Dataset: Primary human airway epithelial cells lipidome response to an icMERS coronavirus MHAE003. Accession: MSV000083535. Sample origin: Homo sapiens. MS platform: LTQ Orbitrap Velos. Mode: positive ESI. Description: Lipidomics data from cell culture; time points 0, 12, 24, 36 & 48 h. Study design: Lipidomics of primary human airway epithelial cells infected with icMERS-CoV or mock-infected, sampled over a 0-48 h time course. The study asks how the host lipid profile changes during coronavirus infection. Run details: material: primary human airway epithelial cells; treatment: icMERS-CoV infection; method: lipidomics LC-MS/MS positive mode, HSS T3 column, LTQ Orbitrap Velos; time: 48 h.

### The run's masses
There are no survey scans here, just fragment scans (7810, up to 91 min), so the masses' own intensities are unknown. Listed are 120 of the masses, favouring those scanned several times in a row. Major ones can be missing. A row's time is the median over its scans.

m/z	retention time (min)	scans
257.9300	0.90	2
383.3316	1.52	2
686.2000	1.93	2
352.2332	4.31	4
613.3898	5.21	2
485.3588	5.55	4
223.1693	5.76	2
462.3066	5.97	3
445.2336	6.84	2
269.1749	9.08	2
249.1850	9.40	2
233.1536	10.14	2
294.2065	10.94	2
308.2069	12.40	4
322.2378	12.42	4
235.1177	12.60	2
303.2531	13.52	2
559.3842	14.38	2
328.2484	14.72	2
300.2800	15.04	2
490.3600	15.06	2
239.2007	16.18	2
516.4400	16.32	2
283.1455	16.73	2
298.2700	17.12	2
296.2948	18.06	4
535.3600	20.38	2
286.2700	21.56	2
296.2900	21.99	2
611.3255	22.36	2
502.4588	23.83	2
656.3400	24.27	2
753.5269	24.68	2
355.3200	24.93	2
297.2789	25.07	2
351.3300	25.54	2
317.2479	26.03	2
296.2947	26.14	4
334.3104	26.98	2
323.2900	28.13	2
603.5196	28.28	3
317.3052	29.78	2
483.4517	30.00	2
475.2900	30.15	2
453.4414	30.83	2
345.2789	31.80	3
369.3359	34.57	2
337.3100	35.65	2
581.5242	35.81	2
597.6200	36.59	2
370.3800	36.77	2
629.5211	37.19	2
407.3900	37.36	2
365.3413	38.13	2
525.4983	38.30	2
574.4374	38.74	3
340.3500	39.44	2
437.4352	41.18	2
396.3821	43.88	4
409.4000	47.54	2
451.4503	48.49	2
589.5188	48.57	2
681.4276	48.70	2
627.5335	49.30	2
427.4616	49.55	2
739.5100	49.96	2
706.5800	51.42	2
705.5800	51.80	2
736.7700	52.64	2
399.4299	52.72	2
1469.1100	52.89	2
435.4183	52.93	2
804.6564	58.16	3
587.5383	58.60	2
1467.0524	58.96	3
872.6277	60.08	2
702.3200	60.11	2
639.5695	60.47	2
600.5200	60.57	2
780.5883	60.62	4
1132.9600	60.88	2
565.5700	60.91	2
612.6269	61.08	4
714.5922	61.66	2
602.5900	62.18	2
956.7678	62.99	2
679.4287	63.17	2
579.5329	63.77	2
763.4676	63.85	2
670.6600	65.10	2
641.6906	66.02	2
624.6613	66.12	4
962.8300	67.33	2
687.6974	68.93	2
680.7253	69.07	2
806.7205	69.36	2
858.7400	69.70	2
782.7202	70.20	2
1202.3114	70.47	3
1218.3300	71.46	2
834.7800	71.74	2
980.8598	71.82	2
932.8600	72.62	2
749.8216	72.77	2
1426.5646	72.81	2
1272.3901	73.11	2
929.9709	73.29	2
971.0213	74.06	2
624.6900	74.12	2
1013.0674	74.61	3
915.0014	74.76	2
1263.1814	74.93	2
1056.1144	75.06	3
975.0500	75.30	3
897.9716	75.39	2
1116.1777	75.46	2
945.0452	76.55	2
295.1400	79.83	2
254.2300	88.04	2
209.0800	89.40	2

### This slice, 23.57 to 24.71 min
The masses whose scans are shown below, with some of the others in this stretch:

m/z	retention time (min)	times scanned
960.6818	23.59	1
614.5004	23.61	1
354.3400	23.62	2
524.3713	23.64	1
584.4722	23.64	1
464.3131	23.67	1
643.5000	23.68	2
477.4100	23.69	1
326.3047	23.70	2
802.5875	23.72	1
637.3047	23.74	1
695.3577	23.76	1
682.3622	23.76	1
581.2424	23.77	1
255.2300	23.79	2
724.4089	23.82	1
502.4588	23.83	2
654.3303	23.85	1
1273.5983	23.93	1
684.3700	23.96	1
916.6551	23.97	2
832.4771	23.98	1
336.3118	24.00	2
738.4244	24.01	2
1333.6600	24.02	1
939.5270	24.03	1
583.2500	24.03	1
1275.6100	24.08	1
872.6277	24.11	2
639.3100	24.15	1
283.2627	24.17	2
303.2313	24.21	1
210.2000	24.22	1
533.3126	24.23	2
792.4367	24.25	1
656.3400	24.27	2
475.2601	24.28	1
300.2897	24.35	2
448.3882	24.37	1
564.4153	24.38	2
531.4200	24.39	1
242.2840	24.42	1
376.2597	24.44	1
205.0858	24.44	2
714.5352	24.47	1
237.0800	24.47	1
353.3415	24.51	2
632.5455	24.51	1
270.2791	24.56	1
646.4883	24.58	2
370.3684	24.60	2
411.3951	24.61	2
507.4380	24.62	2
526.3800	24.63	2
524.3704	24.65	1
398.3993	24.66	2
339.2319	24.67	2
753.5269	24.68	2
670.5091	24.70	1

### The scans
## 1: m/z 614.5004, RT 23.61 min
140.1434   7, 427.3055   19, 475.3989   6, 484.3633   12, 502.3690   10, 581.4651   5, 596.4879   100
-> Ranked ion formulas (unconfirmed): C35H68NO7+, score 0.72. Top candidate: [M+H]+ of C35H67NO7. Assuming C35H68NO7+: assigned product ions: 596.4879 C35H66NO6+, 484.3633 C27H50NO6+, 475.3989 C27H55O6+, 427.3055 C24H43O6+, 140.1434 C9H18N+. Mass differences fit H2O to 596.4879.

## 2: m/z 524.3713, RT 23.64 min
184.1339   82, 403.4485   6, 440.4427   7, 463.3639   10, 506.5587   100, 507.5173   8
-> Tentative composition C26H55NO7P+. This scan alone may not settle the call.

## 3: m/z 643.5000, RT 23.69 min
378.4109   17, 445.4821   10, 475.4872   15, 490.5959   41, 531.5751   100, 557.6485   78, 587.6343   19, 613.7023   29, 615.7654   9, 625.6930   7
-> Likely inorganic or metal-containing ion. This scan alone may not settle the call. Estimated probability 0.61.

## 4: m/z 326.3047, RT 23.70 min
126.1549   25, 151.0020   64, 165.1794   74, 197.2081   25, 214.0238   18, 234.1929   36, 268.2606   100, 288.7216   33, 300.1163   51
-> Composition C20H40NO2+; not identified further. Much of the strong signal is not assigned to this ion.

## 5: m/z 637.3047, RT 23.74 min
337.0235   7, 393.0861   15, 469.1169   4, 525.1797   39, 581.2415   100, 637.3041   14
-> Tentative composition C33H51O8P2+. This ion alone may not settle the call. Estimated probability 0.67.
Peak formulas, by exact mass:
393.0861 = C15H23O8P2+
469.1169 = C21H27O8P2+
525.1797 = C25H35O8P2+
581.2415 = C29H43O8P2+
637.3041 = C33H51O8P2+ precursor

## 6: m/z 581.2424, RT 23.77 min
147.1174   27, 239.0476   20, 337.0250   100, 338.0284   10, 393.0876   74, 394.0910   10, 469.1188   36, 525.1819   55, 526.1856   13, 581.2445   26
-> Mass differences fit C4H8 to 525.1819. Fragments with one fitting formula: 147.1174 C11H15+.

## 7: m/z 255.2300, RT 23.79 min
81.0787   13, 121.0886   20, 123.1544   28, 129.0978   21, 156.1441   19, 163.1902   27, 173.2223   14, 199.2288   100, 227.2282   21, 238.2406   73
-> Tentative composition C16H31O2+. This scan alone may not settle the call. Much of the strong signal is not assigned to this ion.

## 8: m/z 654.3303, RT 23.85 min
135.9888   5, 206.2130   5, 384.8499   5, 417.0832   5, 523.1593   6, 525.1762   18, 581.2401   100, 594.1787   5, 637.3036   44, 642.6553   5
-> Tentative composition C33H54NO8P2+. Estimated probability 0.58.
Peak formulas, by exact mass:
417.0832 = C17H23O8P2+
525.1762 = C25H35O8P2+
581.2401 = C29H43O8P2+
637.3036 = C33H51O8P2+
Structure candidates for C33H50O8P2 [M+NH4]+, most likely first:
CC(C)(C)c1ccc(OP2(=O)OCC3(CO2)COP(=O)(Oc2ccc(C(C)(C)C)cc2C(C)(C)C)OC3)c(C(C)(C)C)c1 0.33
other 0.67

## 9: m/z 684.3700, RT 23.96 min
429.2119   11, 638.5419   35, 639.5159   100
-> Likely siloxane background ion. This scan alone may not settle the call. Estimated probability 0.93.

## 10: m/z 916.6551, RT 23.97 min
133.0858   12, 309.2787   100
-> [M+NH4]+ of C46H90O16; a weak lead is CCCCCCCCC=CCCCCCCCC(=O)OCCOCCOCCOCCOCCOCCOCCOCCOCCOCCOCCOCCOCCOCCO or something close to it. This scan alone may not settle the call. Estimated probability 0.67.
Peak formulas, by exact mass:
133.0858 = C6H13O3+
309.2787 = C20H37O2+

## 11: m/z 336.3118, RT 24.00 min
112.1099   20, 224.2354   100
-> Composition C19H38N5+; not identified further. This scan alone may not settle the call.

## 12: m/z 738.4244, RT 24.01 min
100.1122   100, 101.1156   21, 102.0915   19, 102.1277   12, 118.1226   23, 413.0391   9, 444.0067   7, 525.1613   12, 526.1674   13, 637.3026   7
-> Fragments with one fitting formula: 118.1226 C6H16NO+, 102.1277 C6H16N+, 100.1122 C6H14N+.

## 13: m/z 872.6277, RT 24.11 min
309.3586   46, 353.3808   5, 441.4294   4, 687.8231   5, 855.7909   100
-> Composition C44H90NO15+; not identified further. This scan alone may not settle the call. Much of the strong signal is not assigned to this ion.

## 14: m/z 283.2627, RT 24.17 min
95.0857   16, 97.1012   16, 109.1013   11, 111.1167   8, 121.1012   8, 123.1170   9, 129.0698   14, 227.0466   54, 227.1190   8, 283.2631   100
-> C18H35O2+; most likely C18H34O2 as [M+H]+. No structure assigned.

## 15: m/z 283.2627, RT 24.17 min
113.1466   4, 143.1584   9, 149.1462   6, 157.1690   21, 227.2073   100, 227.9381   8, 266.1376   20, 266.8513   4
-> Tentative composition C18H35O2+. Much of the strong signal is not assigned to this ion.

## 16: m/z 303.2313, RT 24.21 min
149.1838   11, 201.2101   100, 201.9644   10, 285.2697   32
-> Tentative composition C20H31O2+. This scan alone may not settle the call. Much of the strong signal is not assigned to this ion.

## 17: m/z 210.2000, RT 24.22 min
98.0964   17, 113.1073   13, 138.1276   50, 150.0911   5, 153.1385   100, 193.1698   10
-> No confident match or formula.

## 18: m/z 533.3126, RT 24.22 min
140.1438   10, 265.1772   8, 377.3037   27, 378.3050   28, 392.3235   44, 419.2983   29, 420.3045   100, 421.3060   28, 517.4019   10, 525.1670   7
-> Fragments with one fitting formula: 140.1438 C9H18N+.

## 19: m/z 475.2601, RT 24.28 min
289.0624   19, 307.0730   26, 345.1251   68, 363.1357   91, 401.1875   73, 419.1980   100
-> Ranked ion formulas (unconfirmed): C27H40O5P+, score 0.46; C26H39N2O4S+, score 0.13; C29H35N2O4+, score 0.12. Mass differences fit C4H8 to 419.1980.

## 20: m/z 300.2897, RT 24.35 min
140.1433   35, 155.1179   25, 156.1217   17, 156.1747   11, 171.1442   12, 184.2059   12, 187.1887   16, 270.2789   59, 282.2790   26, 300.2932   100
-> C18H38NO2+; most likely C18H37NO2 as [M+H]+. No structure assigned. Estimated probability 0.82.
Peak formulas, by exact mass:
140.1433 = C9H18N+
156.1747 = C10H22N+
184.2059 = C12H26N+
270.2789 = C17H36NO+
282.2790 = C18H36NO+

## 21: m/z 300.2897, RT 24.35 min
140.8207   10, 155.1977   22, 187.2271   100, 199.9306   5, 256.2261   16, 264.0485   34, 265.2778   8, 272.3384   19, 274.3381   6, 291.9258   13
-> Composition C18H38NO2+; not identified further. Much of the strong signal is not assigned to this ion.

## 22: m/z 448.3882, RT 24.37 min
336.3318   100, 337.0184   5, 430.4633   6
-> Tentative composition C27H50N3O2+. Much of the strong signal is not assigned to this ion.

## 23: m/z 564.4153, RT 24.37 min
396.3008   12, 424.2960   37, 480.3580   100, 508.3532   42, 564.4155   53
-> Tentative composition C35H54N3O3+. Estimated probability 0.52.
Peak formulas, by exact mass:
396.3008 = C25H38N3O+
424.2960 = C26H38N3O2+
480.3580 = C30H46N3O2+
508.3532 = C31H46N3O3+
564.4155 = C35H54N3O3+ precursor

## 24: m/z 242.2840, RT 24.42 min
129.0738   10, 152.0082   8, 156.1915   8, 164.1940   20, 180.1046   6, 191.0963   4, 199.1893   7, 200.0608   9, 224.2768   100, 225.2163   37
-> Composition C16H36N+; not identified further.

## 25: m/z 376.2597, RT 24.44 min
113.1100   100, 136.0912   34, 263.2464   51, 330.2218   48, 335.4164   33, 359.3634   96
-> Tentative composition C21H34N3O3+. This scan alone may not settle the call.

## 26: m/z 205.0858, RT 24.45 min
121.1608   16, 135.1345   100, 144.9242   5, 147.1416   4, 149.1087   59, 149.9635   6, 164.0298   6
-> Composition C12H13O3+; not identified further. This scan alone may not settle the call. Much of the strong signal is not assigned to this ion.

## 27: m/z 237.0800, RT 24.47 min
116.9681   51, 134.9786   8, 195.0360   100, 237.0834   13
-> Likely inorganic or metal-containing ion. Estimated probability 0.93.

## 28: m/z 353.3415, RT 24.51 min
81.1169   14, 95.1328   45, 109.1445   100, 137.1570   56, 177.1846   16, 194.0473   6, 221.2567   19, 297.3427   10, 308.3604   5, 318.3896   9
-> Composition C23H45O2+; not identified further. This scan alone may not settle the call. Much of the strong signal is not assigned to this ion.

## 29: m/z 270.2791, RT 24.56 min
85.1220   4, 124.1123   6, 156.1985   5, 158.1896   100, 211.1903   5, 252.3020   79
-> Tentative composition C17H36NO+. Estimated probability 0.80.
Peak formulas, by exact mass:
124.1123 = C8H14N+
158.1896 = C10H24N+

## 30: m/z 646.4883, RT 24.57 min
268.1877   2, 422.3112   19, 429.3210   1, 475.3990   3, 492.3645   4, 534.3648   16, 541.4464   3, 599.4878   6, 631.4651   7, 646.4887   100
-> Ranked ion formulas (unconfirmed): C35H68NO9+, score 0.35.

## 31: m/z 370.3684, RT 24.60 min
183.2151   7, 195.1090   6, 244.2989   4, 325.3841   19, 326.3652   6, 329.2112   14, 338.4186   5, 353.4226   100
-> Tentative composition C23H48NO2+. This scan alone may not settle the call. Much of the strong signal is not assigned to this ion.

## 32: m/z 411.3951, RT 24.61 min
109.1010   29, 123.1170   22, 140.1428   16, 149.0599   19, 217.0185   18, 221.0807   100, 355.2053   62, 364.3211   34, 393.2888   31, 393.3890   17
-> Fragments with one fitting formula: 140.1428 C9H18N+, 123.1170 C9H15+, 109.1010 C8H13+.

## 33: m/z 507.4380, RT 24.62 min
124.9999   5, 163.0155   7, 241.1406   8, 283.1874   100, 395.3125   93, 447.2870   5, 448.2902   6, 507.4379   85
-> Ranked ion formulas (unconfirmed): C30H60NaO4+, score 0.12.

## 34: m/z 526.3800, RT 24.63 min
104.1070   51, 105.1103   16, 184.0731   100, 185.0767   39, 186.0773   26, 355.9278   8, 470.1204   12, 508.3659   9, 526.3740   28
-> Tentative composition C26H55NO7P+. The selected precursor is its M+2 isotope peak. Estimated probability 0.71.

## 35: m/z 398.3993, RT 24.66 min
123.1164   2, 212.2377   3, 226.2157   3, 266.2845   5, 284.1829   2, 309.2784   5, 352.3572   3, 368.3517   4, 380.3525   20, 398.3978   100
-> Tentative composition C25H52NO2+. This scan alone may not settle the call.

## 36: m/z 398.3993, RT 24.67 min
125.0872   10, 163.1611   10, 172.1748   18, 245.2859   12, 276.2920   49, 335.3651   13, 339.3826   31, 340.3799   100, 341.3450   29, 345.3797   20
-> Tentative composition C25H52NO2+. This scan alone may not settle the call.

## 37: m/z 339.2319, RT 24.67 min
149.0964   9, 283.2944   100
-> Composition C23H31O2+; not identified further. This scan alone may not settle the call. Much of the strong signal is not assigned to this ion.

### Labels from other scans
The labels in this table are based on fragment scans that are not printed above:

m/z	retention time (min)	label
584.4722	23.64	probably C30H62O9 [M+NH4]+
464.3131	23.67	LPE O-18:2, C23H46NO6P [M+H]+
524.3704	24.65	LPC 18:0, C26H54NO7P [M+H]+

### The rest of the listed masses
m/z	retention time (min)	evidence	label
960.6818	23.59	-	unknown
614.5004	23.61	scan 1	unknown
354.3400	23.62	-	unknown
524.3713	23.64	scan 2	tentatively C26H55NO7P+
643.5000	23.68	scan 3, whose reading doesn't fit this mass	unknown
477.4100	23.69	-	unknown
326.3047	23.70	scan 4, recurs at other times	probably C20H40NO2+ (the spectrum may be mixed) (perhaps background, or a peak's tail)
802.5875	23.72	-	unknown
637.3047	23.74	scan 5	tentatively C33H51O8P2+
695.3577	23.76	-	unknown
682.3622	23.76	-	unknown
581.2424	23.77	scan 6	unknown
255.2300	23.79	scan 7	tentatively C16H31O2+ (the spectrum may be mixed)
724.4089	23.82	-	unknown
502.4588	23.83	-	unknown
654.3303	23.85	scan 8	tentatively C33H54NO8P2+
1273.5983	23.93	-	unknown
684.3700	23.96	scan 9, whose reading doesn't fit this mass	unknown
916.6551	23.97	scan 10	tentatively CCCCCCCCC=CCCCCCCCC(=O)OCCOCCOCCOCCOCCOCCOCCOCCOCCOCCOCCOCCOCCOCCO or an isomer, C46H90O16 [M+NH4]+, usually a lab contaminant
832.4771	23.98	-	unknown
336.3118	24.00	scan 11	probably C19H38N5+
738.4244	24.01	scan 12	unknown
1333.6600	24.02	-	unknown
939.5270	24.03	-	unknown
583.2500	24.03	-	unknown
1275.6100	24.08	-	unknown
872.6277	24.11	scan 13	probably C44H90NO15+ (the spectrum may be mixed)
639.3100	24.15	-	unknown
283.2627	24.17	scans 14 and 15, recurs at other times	probably C18H34O2 [M+H]+ (perhaps background, or a peak's tail)
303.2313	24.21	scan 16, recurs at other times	tentatively C20H31O2+ (the spectrum may be mixed) (perhaps background, or a peak's tail)
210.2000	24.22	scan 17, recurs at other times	unknown (perhaps background, or a peak's tail)
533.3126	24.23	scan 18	unknown
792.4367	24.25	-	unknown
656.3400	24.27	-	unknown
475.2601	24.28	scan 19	unknown
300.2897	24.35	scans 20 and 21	probably C18H37NO2 [M+H]+
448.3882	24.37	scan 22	tentatively C27H50N3O2+ (the spectrum may be mixed)
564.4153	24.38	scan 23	tentatively C35H54N3O3+
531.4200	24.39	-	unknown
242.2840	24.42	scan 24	probably C16H36N+
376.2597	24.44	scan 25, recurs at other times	tentatively C21H34N3O3+ (perhaps background, or a peak's tail)
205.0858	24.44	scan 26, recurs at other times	probably C12H13O3+ (the spectrum may be mixed) (perhaps background, or a peak's tail)
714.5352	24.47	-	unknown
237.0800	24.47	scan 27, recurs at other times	probably an inorganic or metal-containing ion (perhaps background, or a peak's tail)
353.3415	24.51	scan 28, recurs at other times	probably C23H45O2+ (the spectrum may be mixed) (perhaps background, or a peak's tail)
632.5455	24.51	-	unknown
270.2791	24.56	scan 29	tentatively C17H36NO+
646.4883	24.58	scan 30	unknown
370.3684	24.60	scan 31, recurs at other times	tentatively C23H48NO2+ (the spectrum may be mixed) (perhaps background, or a peak's tail)
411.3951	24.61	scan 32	unknown
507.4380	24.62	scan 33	unknown
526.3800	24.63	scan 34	perhaps an isotope peak of C26H55NO7P+
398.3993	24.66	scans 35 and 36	tentatively C25H52NO2+
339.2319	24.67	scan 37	probably C23H31O2+ (the spectrum may be mixed)
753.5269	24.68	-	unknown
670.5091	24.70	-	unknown